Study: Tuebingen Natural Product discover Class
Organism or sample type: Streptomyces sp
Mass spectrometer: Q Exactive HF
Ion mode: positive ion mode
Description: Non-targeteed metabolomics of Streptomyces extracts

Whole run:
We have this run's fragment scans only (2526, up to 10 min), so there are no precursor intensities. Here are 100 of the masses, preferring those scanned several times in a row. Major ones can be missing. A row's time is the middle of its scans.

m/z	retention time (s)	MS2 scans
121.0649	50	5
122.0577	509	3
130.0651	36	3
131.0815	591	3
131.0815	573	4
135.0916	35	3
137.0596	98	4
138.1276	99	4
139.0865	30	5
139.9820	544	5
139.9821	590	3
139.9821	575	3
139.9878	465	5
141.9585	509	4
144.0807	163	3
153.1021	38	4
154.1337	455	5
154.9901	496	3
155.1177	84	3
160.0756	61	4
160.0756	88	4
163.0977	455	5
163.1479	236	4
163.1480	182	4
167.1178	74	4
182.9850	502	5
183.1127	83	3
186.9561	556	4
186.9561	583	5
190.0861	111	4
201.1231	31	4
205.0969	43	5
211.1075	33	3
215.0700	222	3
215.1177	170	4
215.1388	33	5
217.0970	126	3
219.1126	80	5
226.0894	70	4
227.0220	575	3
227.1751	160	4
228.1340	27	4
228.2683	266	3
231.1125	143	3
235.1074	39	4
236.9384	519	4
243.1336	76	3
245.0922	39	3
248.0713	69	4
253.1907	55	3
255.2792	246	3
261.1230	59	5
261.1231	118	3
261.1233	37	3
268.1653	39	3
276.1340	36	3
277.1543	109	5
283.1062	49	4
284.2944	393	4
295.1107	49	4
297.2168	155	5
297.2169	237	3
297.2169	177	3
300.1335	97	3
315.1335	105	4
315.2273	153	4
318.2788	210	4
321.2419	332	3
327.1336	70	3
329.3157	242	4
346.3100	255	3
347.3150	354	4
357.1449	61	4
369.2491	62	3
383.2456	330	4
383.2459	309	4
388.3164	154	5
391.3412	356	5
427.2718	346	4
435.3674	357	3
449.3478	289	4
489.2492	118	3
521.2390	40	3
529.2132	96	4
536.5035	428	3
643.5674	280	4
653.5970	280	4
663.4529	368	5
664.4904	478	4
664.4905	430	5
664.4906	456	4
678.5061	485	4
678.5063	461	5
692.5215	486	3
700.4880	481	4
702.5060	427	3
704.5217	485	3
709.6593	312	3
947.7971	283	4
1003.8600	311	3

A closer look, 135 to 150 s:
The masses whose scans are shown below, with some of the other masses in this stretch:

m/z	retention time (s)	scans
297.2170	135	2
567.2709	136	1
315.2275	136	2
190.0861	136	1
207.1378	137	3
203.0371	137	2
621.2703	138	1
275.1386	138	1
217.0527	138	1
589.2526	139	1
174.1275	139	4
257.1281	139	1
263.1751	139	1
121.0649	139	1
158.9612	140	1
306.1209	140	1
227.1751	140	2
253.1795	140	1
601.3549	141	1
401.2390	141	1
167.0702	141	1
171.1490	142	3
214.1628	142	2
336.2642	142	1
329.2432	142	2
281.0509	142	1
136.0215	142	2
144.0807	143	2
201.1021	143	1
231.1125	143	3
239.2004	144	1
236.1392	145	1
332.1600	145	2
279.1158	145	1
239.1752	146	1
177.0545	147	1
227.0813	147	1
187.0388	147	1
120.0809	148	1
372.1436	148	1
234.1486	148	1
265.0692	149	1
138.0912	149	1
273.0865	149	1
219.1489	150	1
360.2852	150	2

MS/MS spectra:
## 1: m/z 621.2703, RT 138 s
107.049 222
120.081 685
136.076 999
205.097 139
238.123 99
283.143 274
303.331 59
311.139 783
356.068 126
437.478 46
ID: The ion is C36H37N4O6+.
Peak formulas, by exact mass:
- 107.049 = C7H7O+
- 120.081 = C8H10N+
- 136.076 = C8H10NO+
- 205.097 = C11H13N2O2+
- 238.123 = C16H16NO+
- 311.139 = C18H19N2O3+

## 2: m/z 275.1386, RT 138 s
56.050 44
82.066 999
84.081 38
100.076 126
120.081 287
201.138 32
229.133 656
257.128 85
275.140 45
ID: C15H19N2O3+; most likely C15H18N2O3 as [M+H]+. No structure assigned. Class: Carboxylic acids and derivatives.
Peak formulas, by exact mass:
- 56.050 = C3H6N+
- 82.066 = C5H8N+ (loss of C10H11NO3)
- 100.076 = C5H10NO+ (loss of C10H9NO2)
- 120.081 = C8H10N+ (loss of C7H9NO3)
- 229.133 = C14H17N2O+ (loss of CH2O2)
- 257.128 = C15H17N2O2+ (loss of H2O)
- 275.140 = C15H19N2O3+ (precursor)

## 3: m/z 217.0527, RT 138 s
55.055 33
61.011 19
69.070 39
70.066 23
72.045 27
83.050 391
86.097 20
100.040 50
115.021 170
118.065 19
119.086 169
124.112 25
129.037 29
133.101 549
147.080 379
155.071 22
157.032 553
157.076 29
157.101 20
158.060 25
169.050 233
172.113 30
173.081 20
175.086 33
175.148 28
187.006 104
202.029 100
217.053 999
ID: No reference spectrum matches. No formula scored well. Mass differences fit CH4S to 169.050, C2H4O2 to 157.032. By mass alone: 169.050 C8H9O4+, 157.076 C10H9N2+, 119.086 C9H11+, 83.050 C5H7O+, 69.070 C5H9+.

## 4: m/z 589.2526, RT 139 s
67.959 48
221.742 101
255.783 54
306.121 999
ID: The ion is C32H34N6NaO4+. This ion alone may not settle the call.
Peak formulas, by exact mass:
- 306.121 = C16H17N3NaO2+

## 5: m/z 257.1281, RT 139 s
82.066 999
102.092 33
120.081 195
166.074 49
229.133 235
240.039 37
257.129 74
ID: Appears at about the same time as scan 2, and the two masses fit one molecule, C15H18N2O3, as [M+H]+ there and [M+H-H2O]+ here. The ion is then C15H17N2O2+.
Peak formulas, by exact mass:
- 82.066 = C5H8N+ (loss of C10H9NO2)
- 120.081 = C8H10N+ (loss of C7H7NO2)
- 229.133 = C14H17N2O+ (loss of CO)
- 257.129 = C15H17N2O2+ (precursor)

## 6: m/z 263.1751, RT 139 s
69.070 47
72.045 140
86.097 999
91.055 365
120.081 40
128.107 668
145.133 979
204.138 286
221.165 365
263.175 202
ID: The ion is C15H23N2O2+. Class: Benzene and substituted derivatives.
Peak formulas, by exact mass:
- 69.070 = C5H9+ (loss of C10H14N2O2)
- 72.045 = C3H6NO+ (loss of C12H17NO)
- 86.097 = C5H12N+ (loss of C10H11NO2)
- 91.055 = C7H7+ (loss of C8H16N2O2)
- 128.107 = C7H14NO+ (loss of C8H9NO)
- 145.133 = C7H17N2O+ (loss of C8H6O)
- 204.138 = C13H18NO+ (loss of C2H5NO)
- 221.165 = C13H21N2O+ (loss of C2H2O)
- 263.175 = C15H23N2O2+ (precursor)

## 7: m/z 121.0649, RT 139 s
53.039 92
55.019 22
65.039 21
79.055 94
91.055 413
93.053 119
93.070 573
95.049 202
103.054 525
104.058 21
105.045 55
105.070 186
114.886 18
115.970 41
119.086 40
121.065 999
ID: The ion is C8H9O+. Class: Benzene and substituted derivatives.
Peak formulas, by exact mass:
- 53.039 = C4H5+ (loss of C4H4O)
- 79.055 = C6H7+ (loss of C2H2O)
- 91.055 = C7H7+ (loss of CH2O)
- 93.070 = C7H9+ (loss of CO)
- 95.049 = C6H7O+ (loss of C2H2)
- 103.054 = C8H7+ (loss of H2O)
- 121.065 = C8H9O+ (precursor)

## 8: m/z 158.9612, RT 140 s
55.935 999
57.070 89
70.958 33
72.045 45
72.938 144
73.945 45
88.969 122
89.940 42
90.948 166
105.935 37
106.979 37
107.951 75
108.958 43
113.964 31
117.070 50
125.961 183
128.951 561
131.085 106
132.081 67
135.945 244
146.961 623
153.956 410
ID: Likely inorganic or metal-containing ion.

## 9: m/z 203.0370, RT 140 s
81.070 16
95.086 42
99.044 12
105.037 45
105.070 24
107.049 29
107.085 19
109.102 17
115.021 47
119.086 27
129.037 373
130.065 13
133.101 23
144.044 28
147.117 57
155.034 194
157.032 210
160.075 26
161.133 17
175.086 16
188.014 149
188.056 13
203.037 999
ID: C8H11O4S+ fits the precursor's mass; [M+H]+ of C8H10O4S. Structure not assigned.
Peak formulas, by exact mass:
- 81.070 = C6H9+ (loss of C2H2O4S)
- 95.086 = C7H11+ (loss of CO4S)
- 105.037 = C4H9OS+ (loss of C4H2O3)
- 105.070 = C8H9+ (loss of H2O4S)
- 107.049 = C7H7O+ (loss of CH4O3S)
- 107.085 = C8H11+ (loss of O4S)
- 115.021 = C5H7OS+ (loss of C3H4O3)
- 129.037 = C6H9OS+ (loss of C2H2O3)
- 155.034 = C7H7O4+ (loss of CH4S)
- 157.032 = C7H9O2S+ (loss of CH2O2)
- 188.014 = C7H8O4S+•
- 203.037 = C8H11O4S+ (precursor)

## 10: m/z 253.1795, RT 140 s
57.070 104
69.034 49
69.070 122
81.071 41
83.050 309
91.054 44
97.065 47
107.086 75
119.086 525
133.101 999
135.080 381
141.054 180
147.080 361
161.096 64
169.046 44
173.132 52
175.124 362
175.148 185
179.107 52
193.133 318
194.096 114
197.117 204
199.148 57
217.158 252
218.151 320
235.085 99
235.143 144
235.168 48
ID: C15H25O3+; most likely C15H24O3 as [M+H]+. No structure assigned.
Peak formulas, by exact mass:
- 57.070 = C4H9+ (loss of C11H16O3)
- 69.034 = C4H5O+ (loss of C11H20O2)
- 69.070 = C5H9+ (loss of C10H16O3)
- 81.071 = C6H9+ (loss of C9H16O3)
- 83.050 = C5H7O+ (loss of C10H18O2)
- 91.054 = C7H7+ (loss of C8H18O3)
- 97.065 = C6H9O+ (loss of C9H16O2)
- 107.086 = C8H11+ (loss of C7H14O3)
- 119.086 = C9H11+ (loss of C6H14O3)
- 133.101 = C10H13+ (loss of C5H12O3)
- 135.080 = C9H11O+ (loss of C6H14O2)
- 141.054 = C7H9O3+ (loss of C8H16)
- 173.132 = C13H17+
- 175.148 = C13H19+ (loss of C2H6O3)
- 179.107 = C11H15O2+ (loss of C4H10O)
- 197.117 = C11H17O3+ (loss of C4H8)
- 199.148 = C15H19+ (loss of 3 H2O)
- 217.158 = C15H21O+ (loss of 2 H2O)

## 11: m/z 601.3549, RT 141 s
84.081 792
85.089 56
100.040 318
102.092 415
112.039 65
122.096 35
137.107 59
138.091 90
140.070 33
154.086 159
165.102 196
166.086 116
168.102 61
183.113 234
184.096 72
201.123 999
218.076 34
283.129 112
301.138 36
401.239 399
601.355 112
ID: Putatively deferrioxamine E (C27H48N6O9, [M+H]+): O=C1CCC(=O)N(O)CCCCCNC(=O)CCC(=O)N(O)CCCCCNC(=O)CCC(=O)N(O)CCCCCN1. Compound class: Macrolactams.
Peak formulas, by exact mass:
- 84.081 = C5H10N+
- 100.040 = C4H6NO2+
- 102.092 = C5H12NO+
- 112.039 = C5H6NO2+
- 122.096 = C8H12N+
- 137.107 = C8H13N2+
- 138.091 = C8H12NO+
- 140.070 = C7H10NO2+
- 154.086 = C8H12NO2+
- 165.102 = C9H13N2O+
- 166.086 = C9H12NO2+
- 168.102 = C9H14NO2+
- 183.113 = C9H15N2O2+
- 184.096 = C9H14NO3+
- 201.123 = C9H17N2O3+
- 283.129 = C13H19N2O5+
- 401.239 = C18H33N4O6+
- 601.355 = C27H49N6O9+ (precursor)

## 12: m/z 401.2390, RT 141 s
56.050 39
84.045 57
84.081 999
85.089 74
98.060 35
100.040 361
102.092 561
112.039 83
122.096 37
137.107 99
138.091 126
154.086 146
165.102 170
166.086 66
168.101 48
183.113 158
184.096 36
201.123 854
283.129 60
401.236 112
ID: C18H32N4O6, [M+H]+: Bisucaberin or an isomer (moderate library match). O=C1CCC(=O)N(O)CCCCCNC(=O)CCC(=O)N(O)CCCCCN1. Class: Phenylpropanoids and polyketides / Macrolactams.
Peak formulas, by exact mass:
- 84.045 = C4H6NO+
- 84.081 = C5H10N+
- 98.060 = C5H8NO+
- 100.040 = C4H6NO2+
- 102.092 = C5H12NO+
- 112.039 = C5H6NO2+
- 122.096 = C8H12N+
- 137.107 = C8H13N2+
- 138.091 = C8H12NO+
- 154.086 = C8H12NO2+
- 165.102 = C9H13N2O+
- 166.086 = C9H12NO2+
- 183.113 = C9H15N2O2+
- 201.123 = C9H17N2O3+
- 283.129 = C13H19N2O5+ (loss of C5H14N2O)
- 401.236 = C18H33N4O6+ (precursor)

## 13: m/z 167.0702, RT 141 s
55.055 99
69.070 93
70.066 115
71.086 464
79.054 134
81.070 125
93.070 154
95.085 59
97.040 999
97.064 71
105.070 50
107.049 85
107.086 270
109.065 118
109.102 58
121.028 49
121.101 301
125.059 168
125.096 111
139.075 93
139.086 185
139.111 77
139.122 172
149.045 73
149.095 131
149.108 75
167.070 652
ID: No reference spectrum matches. No formula scored well. Mass differences fit C2H2O to 125.059, C2H2O3 to 93.070, C3H2O3 to 81.070. By mass alone: 139.075 C8H11O2+, 109.065 C7H9O+, 107.086 C8H11+, 107.049 C7H7O+, 97.040 C4H5N2O+, 95.085 C7H11+, 93.070 C7H9+, 81.070 C6H9+, 79.054 C6H7+, 69.070 C5H9+, 55.055 C4H7+.

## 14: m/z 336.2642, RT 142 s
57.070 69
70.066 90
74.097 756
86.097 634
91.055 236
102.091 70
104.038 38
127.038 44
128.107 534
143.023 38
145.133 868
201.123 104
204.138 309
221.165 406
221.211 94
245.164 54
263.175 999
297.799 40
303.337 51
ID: Best formula C19H33N3O2 as [M+H]+; not identified further.
Peak formulas, by exact mass:
- 57.070 = C4H9+
- 70.066 = C4H8N+
- 74.097 = C4H12N+
- 86.097 = C5H12N+
- 91.055 = C7H7+
- 102.091 = C5H12NO+
- 128.107 = C7H14NO+
- 145.133 = C7H17N2O+ (loss of C12H17NO)
- 204.138 = C13H18NO+ (loss of C6H16N2O)
- 221.165 = C13H21N2O+ (loss of C6H13NO)
- 263.175 = C15H23N2O2+ (loss of C4H11N)

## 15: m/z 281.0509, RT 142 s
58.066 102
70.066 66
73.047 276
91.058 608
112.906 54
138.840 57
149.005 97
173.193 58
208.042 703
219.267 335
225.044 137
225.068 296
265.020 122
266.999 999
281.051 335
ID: Likely siloxane background ion. A better scan would help confirm this.

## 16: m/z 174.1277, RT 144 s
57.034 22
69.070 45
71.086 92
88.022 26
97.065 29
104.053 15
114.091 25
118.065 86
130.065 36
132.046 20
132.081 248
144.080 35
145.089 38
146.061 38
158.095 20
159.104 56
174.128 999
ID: C12H16N+; most likely C12H15N as [M+H]+. No structure assigned.
Peak formulas, by exact mass:
- 69.070 = C5H9+ (loss of C7H7N)
- 71.086 = C5H11+ (loss of C7H5N)
- 118.065 = C8H8N+ (loss of C4H8)
- 130.065 = C9H8N+ (loss of C3H8)
- 132.081 = C9H10N+ (loss of C3H6)
- 144.080 = C10H10N+ (loss of C2H6)
- 145.089 = C10H11N+•
- 159.104 = C11H13N+•
- 174.128 = C12H16N+ (precursor)
Ranked candidates for C12H15N [M+H]+:
- 2,2,4-Trimethyl-1,2-dihydroquinoline, CC1=CC(C)(C)Nc2ccccc21: 29%
- something else: 71%

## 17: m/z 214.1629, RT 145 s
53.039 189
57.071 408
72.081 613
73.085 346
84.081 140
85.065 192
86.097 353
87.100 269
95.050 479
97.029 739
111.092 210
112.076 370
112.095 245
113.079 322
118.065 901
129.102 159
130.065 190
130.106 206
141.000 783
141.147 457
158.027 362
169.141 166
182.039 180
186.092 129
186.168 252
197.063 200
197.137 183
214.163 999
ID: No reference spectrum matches. No formula scored well. Mass differences fit NH3 to 197.137, CO to 186.168, CH3NO to 169.141. By mass alone: 72.081 C4H10N+.

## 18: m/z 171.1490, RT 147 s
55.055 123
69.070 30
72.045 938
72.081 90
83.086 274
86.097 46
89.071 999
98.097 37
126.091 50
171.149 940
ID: C9H19N2O+; most likely C9H18N2O as [M+H]+. No structure assigned.
Peak formulas, by exact mass:
- 55.055 = C4H7+ (loss of C5H12N2O)
- 72.045 = C3H6NO+ (loss of C6H13N)
- 72.081 = C4H10N+ (loss of C5H9NO)
- 83.086 = C6H11+ (loss of C3H8N2O)
- 86.097 = C5H12N+ (loss of C4H7NO)
- 89.071 = C3H9N2O+ (loss of C6H10)
- 126.091 = C7H12NO+ (loss of C2H7N)
- 171.149 = C9H19N2O+ (precursor)
Ranked candidates for C9H18N2O [M+H]+:
- 3-Cyclohexyl-1,1-dimethylurea, CN(C)C(=O)NC1CCCCC1: 38%
- something else: 62%

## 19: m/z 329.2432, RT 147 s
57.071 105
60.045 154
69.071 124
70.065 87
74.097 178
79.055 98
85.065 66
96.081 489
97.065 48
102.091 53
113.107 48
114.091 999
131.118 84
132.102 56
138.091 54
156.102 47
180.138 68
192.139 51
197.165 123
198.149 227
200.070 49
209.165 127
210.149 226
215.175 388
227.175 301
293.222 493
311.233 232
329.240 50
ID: C17H33N2O4+; most likely C17H32N2O4 as [M+H]+. No structure assigned.
Peak formulas, by exact mass:
- 57.071 = C4H9+
- 60.045 = C2H6NO+
- 69.071 = C5H9+
- 70.065 = C4H8N+
- 74.097 = C4H12N+
- 79.055 = C6H7+
- 85.065 = C5H9O+
- 96.081 = C6H10N+
- 97.065 = C6H9O+
- 102.091 = C5H12NO+
- 113.107 = C6H13N2+
- 114.091 = C6H12NO+
- 131.118 = C6H15N2O+ (loss of C11H18O3)
- 132.102 = C6H14NO2+ (loss of C11H19NO2)
- 138.091 = C8H12NO+ (loss of C9H21NO3)
- 156.102 = C8H14NO2+ (loss of C9H19NO2)
- 180.138 = C11H18NO+ (loss of C6H15NO3)
- 197.165 = C11H21N2O+ (loss of C6H12O3)
- 198.149 = C11H20NO2+ (loss of C6H13NO2)
- 209.165 = C12H21N2O+ (loss of C5H12O3)
- 210.149 = C12H20NO2+ (loss of C5H13NO2)
- 215.175 = C11H23N2O2+ (loss of C6H10O2)
- 227.175 = C12H23N2O2+ (loss of C5H10O2)
- 293.222 = C17H29N2O2+ (loss of 2 H2O)
- 311.233 = C17H31N2O3+ (loss of H2O)
- 329.240 = C17H33N2O4+ (precursor)

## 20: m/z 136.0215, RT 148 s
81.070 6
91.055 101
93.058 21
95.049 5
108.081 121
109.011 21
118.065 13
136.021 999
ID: Best ion formula, uncertain: C7H6NS+.

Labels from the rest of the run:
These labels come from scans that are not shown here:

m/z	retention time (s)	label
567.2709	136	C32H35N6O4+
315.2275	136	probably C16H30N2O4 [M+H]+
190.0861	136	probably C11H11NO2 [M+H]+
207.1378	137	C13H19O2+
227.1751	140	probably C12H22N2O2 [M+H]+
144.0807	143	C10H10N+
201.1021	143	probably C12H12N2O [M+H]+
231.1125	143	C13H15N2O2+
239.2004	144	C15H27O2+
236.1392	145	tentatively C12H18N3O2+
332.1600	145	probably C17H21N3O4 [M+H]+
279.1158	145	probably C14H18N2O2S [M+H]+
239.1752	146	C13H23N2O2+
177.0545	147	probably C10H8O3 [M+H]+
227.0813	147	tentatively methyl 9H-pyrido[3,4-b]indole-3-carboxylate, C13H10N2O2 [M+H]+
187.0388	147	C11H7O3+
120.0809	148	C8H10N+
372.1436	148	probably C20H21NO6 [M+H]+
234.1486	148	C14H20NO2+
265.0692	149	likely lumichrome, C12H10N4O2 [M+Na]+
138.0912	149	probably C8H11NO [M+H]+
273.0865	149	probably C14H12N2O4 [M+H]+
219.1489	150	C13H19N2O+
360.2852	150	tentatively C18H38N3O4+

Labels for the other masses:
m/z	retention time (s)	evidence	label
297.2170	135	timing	probably [M+H-H2O]+ of the molecule that gives 315.2275 (C16H30N2O4)
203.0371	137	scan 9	probably C8H10O4S [M+H]+
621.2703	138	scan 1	C36H37N4O6+
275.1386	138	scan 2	probably C15H18N2O3 [M+H]+
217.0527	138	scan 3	unknown
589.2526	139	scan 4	probably C32H34N6NaO4+
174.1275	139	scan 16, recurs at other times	probably C12H15N [M+H]+ (perhaps background, or a peak's tail)
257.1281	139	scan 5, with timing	probably [M+H-H2O]+ of the molecule that gives 275.1386 (C15H18N2O3)
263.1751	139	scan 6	C15H23N2O2+
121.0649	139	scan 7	C8H9O+
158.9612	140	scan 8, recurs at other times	probably an inorganic or metal-containing ion (perhaps background, or a peak's tail)
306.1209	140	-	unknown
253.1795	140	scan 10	probably C15H24O3 [M+H]+
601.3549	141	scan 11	putatively deferrioxamine E, C27H48N6O9 [M+H]+
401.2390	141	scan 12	tentatively Bisucaberin or an isomer, C18H32N4O6 [M+H]+
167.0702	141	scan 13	unknown
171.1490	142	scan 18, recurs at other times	probably C9H18N2O [M+H]+ (perhaps background, or a peak's tail)
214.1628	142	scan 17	unknown
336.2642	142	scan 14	probably C19H33N3O2 [M+H]+
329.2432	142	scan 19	probably C17H32N2O4 [M+H]+
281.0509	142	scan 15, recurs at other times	probably a siloxane background ion (perhaps background, or a peak's tail)
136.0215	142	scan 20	tentatively C7H6NS+

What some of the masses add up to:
- At 136 s, 2 masses probably come from one molecule, C16H30N2O4: 315.2275 [M+H]+ and 297.2170 [M+H-H2O]+.
- At 138 s, 2 masses probably come from one molecule, C15H18N2O3: 275.1386 [M+H]+ and 257.1281 [M+H-H2O]+.